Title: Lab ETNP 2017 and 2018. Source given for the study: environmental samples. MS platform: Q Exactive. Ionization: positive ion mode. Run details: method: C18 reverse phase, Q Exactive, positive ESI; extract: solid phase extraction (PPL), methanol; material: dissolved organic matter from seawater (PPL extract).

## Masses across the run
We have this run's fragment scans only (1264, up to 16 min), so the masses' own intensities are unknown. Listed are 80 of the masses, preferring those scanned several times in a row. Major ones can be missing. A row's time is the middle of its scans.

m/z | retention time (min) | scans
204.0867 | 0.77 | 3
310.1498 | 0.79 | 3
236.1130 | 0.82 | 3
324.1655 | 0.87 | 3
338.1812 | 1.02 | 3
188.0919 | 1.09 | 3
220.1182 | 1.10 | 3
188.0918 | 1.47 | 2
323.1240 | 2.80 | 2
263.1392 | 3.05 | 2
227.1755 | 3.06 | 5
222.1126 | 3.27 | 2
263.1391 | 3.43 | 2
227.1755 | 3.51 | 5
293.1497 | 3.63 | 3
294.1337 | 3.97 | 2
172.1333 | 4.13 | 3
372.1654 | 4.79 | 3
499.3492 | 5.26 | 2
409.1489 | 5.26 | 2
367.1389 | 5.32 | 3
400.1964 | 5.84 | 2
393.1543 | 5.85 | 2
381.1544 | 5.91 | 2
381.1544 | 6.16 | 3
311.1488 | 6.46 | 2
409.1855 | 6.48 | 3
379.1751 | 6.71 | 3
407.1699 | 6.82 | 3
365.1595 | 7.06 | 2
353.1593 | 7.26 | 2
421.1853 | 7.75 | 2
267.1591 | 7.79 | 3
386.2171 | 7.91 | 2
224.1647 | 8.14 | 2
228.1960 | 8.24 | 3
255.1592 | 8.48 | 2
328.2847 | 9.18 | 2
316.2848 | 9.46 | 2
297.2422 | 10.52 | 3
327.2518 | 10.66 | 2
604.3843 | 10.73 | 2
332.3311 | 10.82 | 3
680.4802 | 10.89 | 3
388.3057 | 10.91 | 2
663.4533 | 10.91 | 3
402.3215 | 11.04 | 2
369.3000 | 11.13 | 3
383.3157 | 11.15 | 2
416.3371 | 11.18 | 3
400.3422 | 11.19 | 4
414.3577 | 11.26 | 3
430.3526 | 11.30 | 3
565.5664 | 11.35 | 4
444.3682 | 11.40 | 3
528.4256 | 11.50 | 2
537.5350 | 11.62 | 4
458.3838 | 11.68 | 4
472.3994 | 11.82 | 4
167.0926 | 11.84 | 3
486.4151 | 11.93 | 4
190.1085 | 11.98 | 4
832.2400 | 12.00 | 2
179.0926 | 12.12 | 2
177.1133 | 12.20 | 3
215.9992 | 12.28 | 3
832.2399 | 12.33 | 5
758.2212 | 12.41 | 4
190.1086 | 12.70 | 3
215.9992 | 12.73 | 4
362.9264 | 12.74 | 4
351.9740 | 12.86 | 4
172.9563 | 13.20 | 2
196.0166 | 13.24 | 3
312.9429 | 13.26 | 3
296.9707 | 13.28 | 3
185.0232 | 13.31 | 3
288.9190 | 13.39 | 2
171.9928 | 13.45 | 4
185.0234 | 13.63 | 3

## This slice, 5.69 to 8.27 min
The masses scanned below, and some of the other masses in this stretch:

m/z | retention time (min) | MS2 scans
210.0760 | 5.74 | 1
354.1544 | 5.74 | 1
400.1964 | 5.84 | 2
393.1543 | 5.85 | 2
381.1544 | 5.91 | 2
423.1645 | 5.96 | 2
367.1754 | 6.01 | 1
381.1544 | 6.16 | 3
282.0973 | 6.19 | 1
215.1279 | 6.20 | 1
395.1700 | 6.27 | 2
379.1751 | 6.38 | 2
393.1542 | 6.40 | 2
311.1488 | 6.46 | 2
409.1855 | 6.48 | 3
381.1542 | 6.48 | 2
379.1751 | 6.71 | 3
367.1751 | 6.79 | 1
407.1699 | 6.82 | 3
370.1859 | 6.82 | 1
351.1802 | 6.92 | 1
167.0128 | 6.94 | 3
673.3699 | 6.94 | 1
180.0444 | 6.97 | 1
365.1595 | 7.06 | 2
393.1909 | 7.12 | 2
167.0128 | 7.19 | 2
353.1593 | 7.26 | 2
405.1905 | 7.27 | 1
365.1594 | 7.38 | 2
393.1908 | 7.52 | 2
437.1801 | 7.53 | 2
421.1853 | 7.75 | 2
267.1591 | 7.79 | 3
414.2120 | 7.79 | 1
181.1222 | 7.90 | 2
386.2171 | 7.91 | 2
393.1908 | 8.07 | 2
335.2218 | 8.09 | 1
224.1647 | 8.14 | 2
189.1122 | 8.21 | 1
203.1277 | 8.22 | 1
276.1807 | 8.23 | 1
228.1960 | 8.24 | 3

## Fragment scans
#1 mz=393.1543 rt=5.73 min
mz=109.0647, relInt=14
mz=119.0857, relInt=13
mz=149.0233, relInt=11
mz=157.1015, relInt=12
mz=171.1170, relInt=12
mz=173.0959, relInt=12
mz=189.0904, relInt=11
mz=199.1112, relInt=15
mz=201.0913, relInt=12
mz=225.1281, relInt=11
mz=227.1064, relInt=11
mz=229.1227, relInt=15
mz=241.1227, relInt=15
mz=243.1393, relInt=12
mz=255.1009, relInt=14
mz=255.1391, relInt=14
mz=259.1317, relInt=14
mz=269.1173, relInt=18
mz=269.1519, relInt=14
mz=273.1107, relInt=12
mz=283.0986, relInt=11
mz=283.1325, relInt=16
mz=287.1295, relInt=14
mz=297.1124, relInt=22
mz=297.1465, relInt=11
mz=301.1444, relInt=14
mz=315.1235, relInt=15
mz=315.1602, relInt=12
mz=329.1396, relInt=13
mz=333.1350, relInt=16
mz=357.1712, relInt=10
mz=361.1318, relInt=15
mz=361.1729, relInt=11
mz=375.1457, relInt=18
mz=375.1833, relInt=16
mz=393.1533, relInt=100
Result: C20H25O8+; most likely C20H24O8 as [M+H]+. No structure assigned.
Assigned peaks:
  393.1533: precursor
  329.1396: C19H21O5+ (CH2O2 + H2O lost)
  315.1602: C19H23O4+ (CH2O4 lost)
  315.1235: C18H19O5+ (C2H6O3 lost)
  301.1444: C18H21O4+ (C2H4O4 lost)
  297.1124: C18H17O4+
  283.1325: C18H19O3+ (C2H6O5 lost)
  269.1173: C17H17O3+ (C3H8O5 lost)
  255.1391: C17H19O2+ (C3H6O6 lost)
  255.1009: C16H15O3+ (C4H10O5 lost)
  241.1227: C16H17O2+ (C4H8O6 lost)
  229.1227: C15H17O2+ (C5H8O6 lost)
  227.1064: C15H15O2+ (C5H10O6 lost)
  225.1281: C16H17O+ (C4H8O7 lost)
  201.0913: C13H13O2+ (C7H12O6 lost)
  199.1112: C14H15O+ (C6H10O7 lost)
  189.0904: C12H13O2+
  173.0959: C12H13O+
  171.1170: C13H15+
  157.1015: C12H13+
  149.0233: C8H5O3+
  119.0857: C9H11+
  109.0647: C7H9O+

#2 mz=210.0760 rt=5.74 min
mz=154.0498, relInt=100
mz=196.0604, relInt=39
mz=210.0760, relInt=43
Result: C10H12NO4+; most likely C10H11NO4 as [M+H]+. No structure assigned.
Assigned peaks:
  210.0760: precursor
  196.0604: C9H10NO4+ (CH2 lost)
  154.0498: C7H8NO3+ (C3H4O lost)

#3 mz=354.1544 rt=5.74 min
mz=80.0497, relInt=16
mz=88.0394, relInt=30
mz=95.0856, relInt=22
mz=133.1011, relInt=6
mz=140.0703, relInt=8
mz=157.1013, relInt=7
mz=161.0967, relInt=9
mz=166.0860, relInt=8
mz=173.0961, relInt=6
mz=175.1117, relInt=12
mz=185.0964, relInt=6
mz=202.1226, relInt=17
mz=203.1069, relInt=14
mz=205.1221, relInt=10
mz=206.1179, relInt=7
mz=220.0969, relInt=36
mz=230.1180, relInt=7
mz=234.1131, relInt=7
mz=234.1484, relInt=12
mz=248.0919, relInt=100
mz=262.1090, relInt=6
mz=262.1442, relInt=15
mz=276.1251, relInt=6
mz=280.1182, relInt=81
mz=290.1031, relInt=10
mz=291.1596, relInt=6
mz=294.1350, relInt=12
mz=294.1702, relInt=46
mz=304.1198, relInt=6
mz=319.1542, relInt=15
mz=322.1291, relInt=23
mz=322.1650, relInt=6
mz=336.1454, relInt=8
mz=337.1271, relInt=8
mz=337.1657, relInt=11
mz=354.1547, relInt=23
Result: Composition C17H24NO7+; not identified further. This scan alone may not settle the call.
Assigned peaks:
  354.1547: precursor
  337.1271: C17H21O7+ (NH3 lost)
  336.1454: C17H22NO6+ (H2O lost)
  322.1291: C16H20NO6+ (CH4O lost)
  290.1031: C15H16NO5+
  280.1182: C14H18NO5+ (C3H6O2 lost)
  262.1442: C15H20NO3+ (C2H4O4 lost)
  248.0919: C13H14NO4+ (C4H10O3 lost)
  234.1484: C14H20NO2+ (C3H4O5 lost)
  234.1131: C13H16NO3+ (C4H8O4 lost)
  230.1180: C14H16NO2+ (C3H8O5 lost)
  220.0969: C12H14NO3+ (C5H10O4 lost)
  206.1179: C12H16NO2+ (C5H8O5 lost)
  205.1221: C13H17O2+ (C4H7NO5 lost)
  203.1069: C13H15O2+ (C4H9NO5 lost)
  202.1226: C13H16NO+ (C4H8O6 lost)
  185.0964: C13H13O+ (C4H11NO6 lost)
  175.1117: C12H15O+ (C5H9NO6 lost)
  173.0961: C12H13O+ (C5H11NO6 lost)
  166.0860: C9H12NO2+ (C8H12O5 lost)
  161.0967: C11H13O+ (C6H11NO6 lost)
  157.1013: C12H13+ (C5H11NO7 lost)
  140.0703: C7H10NO2+
  133.1011: C10H13+
  95.0856: C7H11+
  88.0394: C3H6NO2+
  80.0497: C5H6N+

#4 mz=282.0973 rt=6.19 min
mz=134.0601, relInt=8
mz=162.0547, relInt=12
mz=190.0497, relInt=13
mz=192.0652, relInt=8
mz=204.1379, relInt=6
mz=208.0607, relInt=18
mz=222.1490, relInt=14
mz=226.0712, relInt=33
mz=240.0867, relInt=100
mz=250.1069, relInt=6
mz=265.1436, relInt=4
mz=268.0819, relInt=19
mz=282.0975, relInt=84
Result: Ranked ion formulas (unconfirmed): C13H16NO6+ 0.85. If right, neutral C13H15NO6, [M+H]+. If C13H16NO6+: fragment formulas: 268.0819 C12H14NO6+, 240.0867 C11H14NO5+, 226.0712 C10H12NO5+, 208.0607 C10H10NO4+, 192.0652 C10H10NO3+, 190.0497 C10H8NO3+, 162.0547 C9H8NO2+, 134.0601 C8H8NO+. Precursor loses C2H2O to 240.0867.

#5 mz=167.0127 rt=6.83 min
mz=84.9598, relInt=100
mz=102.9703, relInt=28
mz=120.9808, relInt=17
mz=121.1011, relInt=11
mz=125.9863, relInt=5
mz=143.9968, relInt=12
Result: Likely inorganic or metal-containing ion.

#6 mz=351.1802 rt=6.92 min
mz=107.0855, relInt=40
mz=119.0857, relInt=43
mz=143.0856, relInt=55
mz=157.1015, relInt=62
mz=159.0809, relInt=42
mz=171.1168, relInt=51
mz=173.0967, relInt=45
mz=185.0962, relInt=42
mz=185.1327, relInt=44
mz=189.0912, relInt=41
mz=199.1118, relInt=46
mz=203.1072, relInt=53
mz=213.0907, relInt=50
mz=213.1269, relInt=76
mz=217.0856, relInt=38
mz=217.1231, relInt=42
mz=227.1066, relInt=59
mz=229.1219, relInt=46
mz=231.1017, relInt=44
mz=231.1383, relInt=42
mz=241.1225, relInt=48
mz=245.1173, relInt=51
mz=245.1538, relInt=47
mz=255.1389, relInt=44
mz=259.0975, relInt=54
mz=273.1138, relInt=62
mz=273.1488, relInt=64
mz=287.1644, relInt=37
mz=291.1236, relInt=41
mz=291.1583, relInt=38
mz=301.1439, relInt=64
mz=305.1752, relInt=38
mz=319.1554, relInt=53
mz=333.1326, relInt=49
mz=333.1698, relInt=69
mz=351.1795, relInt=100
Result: C19H27O6+; most likely C19H26O6 as [M+H]+. No structure assigned.
Assigned peaks:
  351.1795: precursor
  333.1698: C19H25O5+ (H2O lost)
  305.1752: C18H25O4+ (CH2O2 lost)
  301.1439: C18H21O4+
  291.1583: C17H23O4+ (C2H4O2 lost)
  291.1236: C16H19O5+ (C3H8O lost)
  287.1644: C18H23O3+ (CH2O2 + H2O lost)
  273.1488: C17H21O3+ (C2H6O3 lost)
  255.1389: C17H19O2+
  245.1538: C16H21O2+ (C3H6O4 lost)
  245.1173: C15H17O3+ (C4H10O3 lost)
  241.1225: C16H17O2+
  231.1383: C15H19O2+ (C4H8O4 lost)
  231.1017: C14H15O3+ (C5H12O3 lost)
  229.1219: C15H17O2+ (C4H10O4 lost)
  217.1231: C14H17O2+ (C5H10O4 lost)
  217.0856: C13H13O3+ (C6H14O3 lost)
  213.1269: C15H17O+ (C4H10O5 lost)
  203.1072: C13H15O2+ (C6H12O4 lost)
  199.1118: C14H15O+ (C5H12O5 lost)
  189.0912: C12H13O2+ (C7H14O4 lost)
  185.1327: C14H17+ (C5H10O6 lost)
  185.0962: C13H13O+ (C6H14O5 lost)
  173.0967: C12H13O+ (C7H14O5 lost)
  171.1168: C13H15+ (C6H12O6 lost)
  159.0809: C11H11O+ (C8H16O5 lost)
  157.1015: C12H13+ (C7H14O6 lost)
  143.0856: C11H11+
  119.0857: C9H11+
  107.0855: C8H11+

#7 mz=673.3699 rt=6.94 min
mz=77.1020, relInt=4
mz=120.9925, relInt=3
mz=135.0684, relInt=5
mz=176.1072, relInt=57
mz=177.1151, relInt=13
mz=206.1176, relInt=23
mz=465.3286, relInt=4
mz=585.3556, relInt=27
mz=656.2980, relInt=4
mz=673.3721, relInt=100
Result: Ranked ion formulas (unconfirmed): C36H53N2O10+ 0.16.

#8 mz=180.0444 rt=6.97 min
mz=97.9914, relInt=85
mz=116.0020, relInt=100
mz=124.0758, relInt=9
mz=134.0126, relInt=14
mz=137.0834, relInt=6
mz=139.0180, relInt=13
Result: Probably not a sample metabolite as such: calcium adduct ion, CaC6H10N3O+.

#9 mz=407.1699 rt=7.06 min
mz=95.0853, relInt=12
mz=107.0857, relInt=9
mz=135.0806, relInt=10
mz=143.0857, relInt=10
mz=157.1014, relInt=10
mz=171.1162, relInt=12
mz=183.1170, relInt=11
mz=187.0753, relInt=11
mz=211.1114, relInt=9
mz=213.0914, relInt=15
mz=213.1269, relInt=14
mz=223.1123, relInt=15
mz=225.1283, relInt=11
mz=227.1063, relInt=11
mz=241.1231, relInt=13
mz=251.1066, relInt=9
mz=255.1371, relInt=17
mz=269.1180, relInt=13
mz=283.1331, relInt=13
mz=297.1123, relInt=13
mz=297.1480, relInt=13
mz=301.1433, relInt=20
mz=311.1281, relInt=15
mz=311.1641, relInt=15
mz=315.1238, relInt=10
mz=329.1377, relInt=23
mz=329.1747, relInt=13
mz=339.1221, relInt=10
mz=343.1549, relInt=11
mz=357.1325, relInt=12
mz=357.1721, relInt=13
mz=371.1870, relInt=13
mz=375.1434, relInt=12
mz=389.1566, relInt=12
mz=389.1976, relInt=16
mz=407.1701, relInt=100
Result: C21H27O8+; most likely C21H26O8 as [M+H]+. No structure assigned.
Assigned peaks:
  407.1701: precursor
  375.1434: C20H23O7+ (CH4O lost)
  357.1325: C20H21O6+
  343.1549: C20H23O5+ (CH2O2 + H2O lost)
  339.1221: C20H19O5+
  329.1747: C20H25O4+ (CH2O4 lost)
  329.1377: C19H21O5+ (C2H6O3 lost)
  315.1238: C18H19O5+ (C3H8O3 lost)
  311.1641: C20H23O3+ (CH4O5 lost)
  311.1281: C19H19O4+
  301.1433: C18H21O4+ (C3H6O4 lost)
  297.1480: C19H21O3+ (C2H6O5 lost)
  297.1123: C18H17O4+
  283.1331: C18H19O3+ (C3H8O5 lost)
  269.1180: C17H17O3+ (C4H10O5 lost)
  255.1371: C17H19O2+ (C4H8O6 lost)
  241.1231: C16H17O2+ (C5H10O6 lost)
  227.1063: C15H15O2+ (C6H12O6 lost)
  225.1283: C16H17O+ (C5H10O7 lost)
  223.1123: C16H15O+ (C5H12O7 lost)
  213.1269: C15H17O+ (C6H10O7 lost)
  213.0914: C14H13O2+ (C7H14O6 lost)
  211.1114: C15H15O+ (C6H12O7 lost)
  187.0753: C12H11O2+
  183.1170: C14H15+
  171.1162: C13H15+
  157.1014: C12H13+
  143.0857: C11H11+
  135.0806: C9H11O+
  107.0857: C8H11+
  95.0853: C7H11+

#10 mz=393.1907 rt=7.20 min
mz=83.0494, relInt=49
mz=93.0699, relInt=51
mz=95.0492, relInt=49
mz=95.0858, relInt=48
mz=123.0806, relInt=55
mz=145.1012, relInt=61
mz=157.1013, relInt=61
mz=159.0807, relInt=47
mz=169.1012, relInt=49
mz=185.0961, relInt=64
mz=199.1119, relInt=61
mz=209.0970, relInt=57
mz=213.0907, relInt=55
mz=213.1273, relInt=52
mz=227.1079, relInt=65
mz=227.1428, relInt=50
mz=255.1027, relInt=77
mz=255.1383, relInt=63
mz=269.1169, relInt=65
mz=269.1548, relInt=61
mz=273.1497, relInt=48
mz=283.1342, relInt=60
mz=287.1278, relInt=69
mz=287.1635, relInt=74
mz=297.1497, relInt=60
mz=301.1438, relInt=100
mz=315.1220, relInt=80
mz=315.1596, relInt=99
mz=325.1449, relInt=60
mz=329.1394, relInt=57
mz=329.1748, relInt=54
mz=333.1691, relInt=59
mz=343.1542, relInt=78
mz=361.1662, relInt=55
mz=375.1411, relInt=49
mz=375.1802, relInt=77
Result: C21H29O7+; most likely C21H28O7 as [M+H]+. No structure assigned.
Assigned peaks:
  375.1802: C21H27O6+ (H2O lost)
  343.1542: C20H23O5+
  333.1691: C19H25O5+ (C2H4O2 lost)
  329.1748: C20H25O4+ (CH2O2 + H2O lost)
  329.1394: C19H21O5+
  325.1449: C20H21O4+
  315.1596: C19H23O4+ (C2H6O3 lost)
  315.1220: C18H19O5+
  301.1438: C18H21O4+ (C3H8O3 lost)
  297.1497: C19H21O3+
  287.1635: C18H23O3+ (C3H6O4 lost)
  287.1278: C17H19O4+ (C4H10O3 lost)
  273.1497: C17H21O3+ (C4H8O4 lost)
  255.1383: C17H19O2+ (C4H10O5 lost)
  227.1428: C16H19O+ (C5H10O6 lost)
  213.1273: C15H17O+ (C6H12O6 lost)
  213.0907: C14H13O2+ (C7H16O5 lost)
  209.0970: C15H13O+
  199.1119: C14H15O+ (C7H14O6 lost)
  185.0961: C13H13O+
  169.1012: C13H13+
  159.0807: C11H11O+
  157.1013: C12H13+
  145.1012: C11H13+
  123.0806: C8H11O+
  95.0858: C7H11+
  95.0492: C6H7O+
  93.0699: C7H9+
  83.0494: C5H7O+

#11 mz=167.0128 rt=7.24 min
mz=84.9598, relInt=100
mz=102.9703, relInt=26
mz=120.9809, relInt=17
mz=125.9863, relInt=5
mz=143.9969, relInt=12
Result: Likely inorganic or metal-containing ion.

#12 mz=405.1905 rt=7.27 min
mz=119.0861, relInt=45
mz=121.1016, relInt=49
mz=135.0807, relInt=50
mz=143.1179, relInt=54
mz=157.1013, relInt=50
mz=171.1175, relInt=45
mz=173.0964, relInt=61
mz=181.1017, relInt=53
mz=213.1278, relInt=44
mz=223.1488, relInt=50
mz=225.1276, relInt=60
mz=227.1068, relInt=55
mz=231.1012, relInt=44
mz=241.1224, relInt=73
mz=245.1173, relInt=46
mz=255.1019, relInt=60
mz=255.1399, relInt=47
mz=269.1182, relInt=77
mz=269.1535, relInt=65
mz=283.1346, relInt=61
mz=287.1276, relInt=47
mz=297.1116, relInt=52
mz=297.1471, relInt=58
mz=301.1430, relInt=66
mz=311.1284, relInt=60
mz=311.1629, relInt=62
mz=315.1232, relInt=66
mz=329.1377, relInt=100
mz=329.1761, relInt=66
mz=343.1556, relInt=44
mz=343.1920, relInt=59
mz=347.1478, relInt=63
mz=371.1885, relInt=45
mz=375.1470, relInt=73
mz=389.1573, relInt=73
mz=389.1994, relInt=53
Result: C22H29O7+; most likely C22H28O7 as [M+H]+. No structure assigned.
Assigned peaks:
  347.1478: C19H23O6+ (C3H6O lost)
  329.1761: C20H25O4+ (C2H4O3 lost)
  329.1377: C19H21O5+ (C3H8O2 lost)
  315.1232: C18H19O5+ (C4H10O2 lost)
  311.1284: C19H19O4+
  301.1430: C18H21O4+ (C4H8O3 lost)
  287.1276: C17H19O4+ (C5H10O3 lost)
  269.1535: C18H21O2+ (C4H8O5 lost)
  269.1182: C17H17O3+ (C5H12O4 lost)
  255.1019: C16H15O3+ (C6H14O4 lost)
  245.1173: C15H17O3+ (C7H12O4 lost)
  241.1224: C16H17O2+ (C6H12O5 lost)
  231.1012: C14H15O3+ (C8H14O4 lost)
  227.1068: C15H15O2+ (C7H14O5 lost)
  225.1276: C16H17O+ (C6H12O6 lost)
  223.1488: C17H19+ (C5H10O7 lost)
  213.1278: C15H17O+ (C7H12O6 lost)
  181.1017: C14H13+
  173.0964: C12H13O+
  171.1175: C13H15+
  157.1013: C12H13+
  135.0807: C9H11O+
  121.1016: C9H13+
  119.0861: C9H11+

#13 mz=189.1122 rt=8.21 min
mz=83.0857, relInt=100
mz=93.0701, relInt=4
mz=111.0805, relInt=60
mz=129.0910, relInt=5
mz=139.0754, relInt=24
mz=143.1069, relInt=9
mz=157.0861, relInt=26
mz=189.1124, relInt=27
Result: Composition C9H17O4+; not identified further.
Assigned peaks:
  189.1124: precursor
  157.0861: C8H13O3+ (CH4O lost)
  143.1069: C8H15O2+ (CH2O2 lost)
  139.0754: C8H11O2+
  129.0910: C7H13O2+ (C2H4O2 lost)
  111.0805: C7H11O+ (C2H6O3 lost)
  93.0701: C7H9+
  83.0857: C6H11+ (C3H6O4 lost)

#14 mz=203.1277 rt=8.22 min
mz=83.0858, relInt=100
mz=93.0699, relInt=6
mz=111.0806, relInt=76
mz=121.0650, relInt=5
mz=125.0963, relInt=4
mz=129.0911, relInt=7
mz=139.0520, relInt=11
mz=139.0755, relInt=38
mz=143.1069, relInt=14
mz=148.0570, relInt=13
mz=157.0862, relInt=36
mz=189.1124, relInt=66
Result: C10H19O4+; most likely C10H18O4 as [M+H]+. No structure assigned. Likely class: Fatty Acyls.
Assigned peaks:
  189.1124: C9H17O4+ (CH2 lost)
  157.0862: C8H13O3+ (C2H6O lost)
  143.1069: C8H15O2+ (C2H4O2 lost)
  139.0755: C8H11O2+
  129.0911: C7H13O2+ (C3H6O2 lost)
  125.0963: C8H13O+ (C2H6O3 lost)
  121.0650: C8H9O+
  111.0806: C7H11O+ (C3H8O3 lost)
  93.0699: C7H9+
  83.0858: C6H11+ (C4H8O4 lost)
Ranked candidates for C10H18O4 [M+H]+:
  8-ethoxy-8-oxooctanoic acid, CCOC(=O)CCCCCCC(=O)O: 18%
  Dimethyl suberate, COC(=O)CCCCCCC(=O)OC: 13%
  Sebacic acid, O=C(O)CCCCCCCCC(=O)O: 9%
  COC(=O)CCCCCCCC(=O)O: 8%
  other: 52%

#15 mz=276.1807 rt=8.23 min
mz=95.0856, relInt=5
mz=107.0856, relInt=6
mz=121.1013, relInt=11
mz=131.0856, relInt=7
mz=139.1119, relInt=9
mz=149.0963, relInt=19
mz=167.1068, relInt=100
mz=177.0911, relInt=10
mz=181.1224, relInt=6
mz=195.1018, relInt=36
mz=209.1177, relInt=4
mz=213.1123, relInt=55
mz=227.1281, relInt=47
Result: Composition C13H26NO5+; not identified further.
Assigned peaks:
  227.1281: C12H19O4+
  213.1123: C11H17O4+
  209.1177: C12H17O3+
  195.1018: C11H15O3+
  181.1224: C11H17O2+
  177.0911: C11H13O2+
  167.1068: C10H15O2+
  149.0963: C10H13O+
  139.1119: C9H15O+ (C4H11NO4 lost)
  131.0856: C10H11+
  121.1013: C9H13+
  107.0856: C8H11+
  95.0856: C7H11+ (C6H15NO5 lost)

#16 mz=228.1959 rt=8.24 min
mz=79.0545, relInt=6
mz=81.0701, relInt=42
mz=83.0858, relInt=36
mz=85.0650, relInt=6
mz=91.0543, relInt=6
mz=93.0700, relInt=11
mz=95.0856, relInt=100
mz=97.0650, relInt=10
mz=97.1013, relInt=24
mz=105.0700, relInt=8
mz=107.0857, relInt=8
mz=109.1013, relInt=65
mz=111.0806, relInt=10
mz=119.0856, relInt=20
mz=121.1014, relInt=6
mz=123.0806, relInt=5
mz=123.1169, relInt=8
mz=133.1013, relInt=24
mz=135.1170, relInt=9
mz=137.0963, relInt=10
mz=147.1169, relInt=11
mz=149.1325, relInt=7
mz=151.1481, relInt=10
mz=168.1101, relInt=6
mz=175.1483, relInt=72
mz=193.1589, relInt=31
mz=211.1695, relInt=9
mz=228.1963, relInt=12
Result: Composition C13H26NO2+; not identified further. Likely class: Fatty Acyls.
Assigned peaks:
  228.1963: precursor
  211.1695: C13H23O2+ (NH3 lost)
  193.1589: C13H21O+ (H2O + NH3 lost)
  175.1483: C13H19+ (2 H2O + NH3 lost)
  151.1481: C11H19+ (C2H7NO2 lost)
  149.1325: C11H17+
  147.1169: C11H15+
  135.1170: C10H15+
  133.1013: C10H13+
  123.1169: C9H15+ (C4H11NO2 lost)
  123.0806: C8H11O+
  121.1014: C9H13+
  119.0856: C9H11+
  111.0806: C7H11O+ (C6H15NO lost)
  109.1013: C8H13+ (C5H13NO2 lost)
  107.0857: C8H11+
  105.0700: C8H9+
  97.1013: C7H13+ (C6H13NO2 lost)
  97.0650: C6H9O+ (C7H17NO lost)
  95.0856: C7H11+ (C6H15NO2 lost)
  93.0700: C7H9+
  91.0543: C7H7+
  85.0650: C5H9O+ (C8H17NO lost)
  83.0858: C6H11+ (C7H15NO2 lost)
  81.0701: C6H9+ (C7H17NO2 lost)
  79.0545: C6H7+

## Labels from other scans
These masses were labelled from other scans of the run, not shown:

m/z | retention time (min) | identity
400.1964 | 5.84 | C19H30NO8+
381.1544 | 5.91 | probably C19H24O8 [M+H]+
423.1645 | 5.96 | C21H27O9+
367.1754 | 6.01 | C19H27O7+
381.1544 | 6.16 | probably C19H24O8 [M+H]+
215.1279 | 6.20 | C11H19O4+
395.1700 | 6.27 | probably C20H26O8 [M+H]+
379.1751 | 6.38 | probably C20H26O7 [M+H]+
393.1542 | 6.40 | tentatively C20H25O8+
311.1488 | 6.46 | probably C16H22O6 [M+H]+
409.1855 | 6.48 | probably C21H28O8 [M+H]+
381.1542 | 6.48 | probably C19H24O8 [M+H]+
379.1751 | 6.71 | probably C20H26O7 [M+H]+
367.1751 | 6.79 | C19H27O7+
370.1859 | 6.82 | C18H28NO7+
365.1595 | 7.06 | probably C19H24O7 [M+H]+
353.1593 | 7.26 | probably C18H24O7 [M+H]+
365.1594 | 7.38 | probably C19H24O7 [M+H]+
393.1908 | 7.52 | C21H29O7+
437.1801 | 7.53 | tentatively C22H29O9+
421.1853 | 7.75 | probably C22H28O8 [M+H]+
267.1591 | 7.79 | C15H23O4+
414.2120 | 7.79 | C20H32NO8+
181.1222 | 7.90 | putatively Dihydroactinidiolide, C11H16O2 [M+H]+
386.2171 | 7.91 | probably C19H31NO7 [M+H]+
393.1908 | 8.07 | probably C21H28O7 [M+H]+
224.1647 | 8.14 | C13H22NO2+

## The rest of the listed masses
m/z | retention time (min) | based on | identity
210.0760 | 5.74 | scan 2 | probably C10H11NO4 [M+H]+
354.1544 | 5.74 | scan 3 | probably C17H24NO7+
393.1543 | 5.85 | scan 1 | probably C20H24O8 [M+H]+
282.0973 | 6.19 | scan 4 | unknown
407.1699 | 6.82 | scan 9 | probably C21H26O8 [M+H]+
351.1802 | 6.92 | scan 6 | probably C19H26O6 [M+H]+
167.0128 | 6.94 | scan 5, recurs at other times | probably an inorganic or metal-containing ion (perhaps background, or a peak's tail)
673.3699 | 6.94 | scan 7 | unknown
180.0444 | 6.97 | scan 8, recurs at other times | probably a calcium adduct ion (perhaps background, or a peak's tail)
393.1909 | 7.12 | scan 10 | probably C21H28O7 [M+H]+
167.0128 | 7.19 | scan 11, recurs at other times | probably an inorganic or metal-containing ion (perhaps background, or a peak's tail)
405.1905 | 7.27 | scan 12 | probably C22H28O7 [M+H]+
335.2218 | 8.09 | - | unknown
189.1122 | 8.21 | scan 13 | C9H17O4+
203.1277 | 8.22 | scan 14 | probably C10H18O4 [M+H]+
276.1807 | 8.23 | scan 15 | C13H26NO5+
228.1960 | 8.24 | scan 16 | C13H26NO2+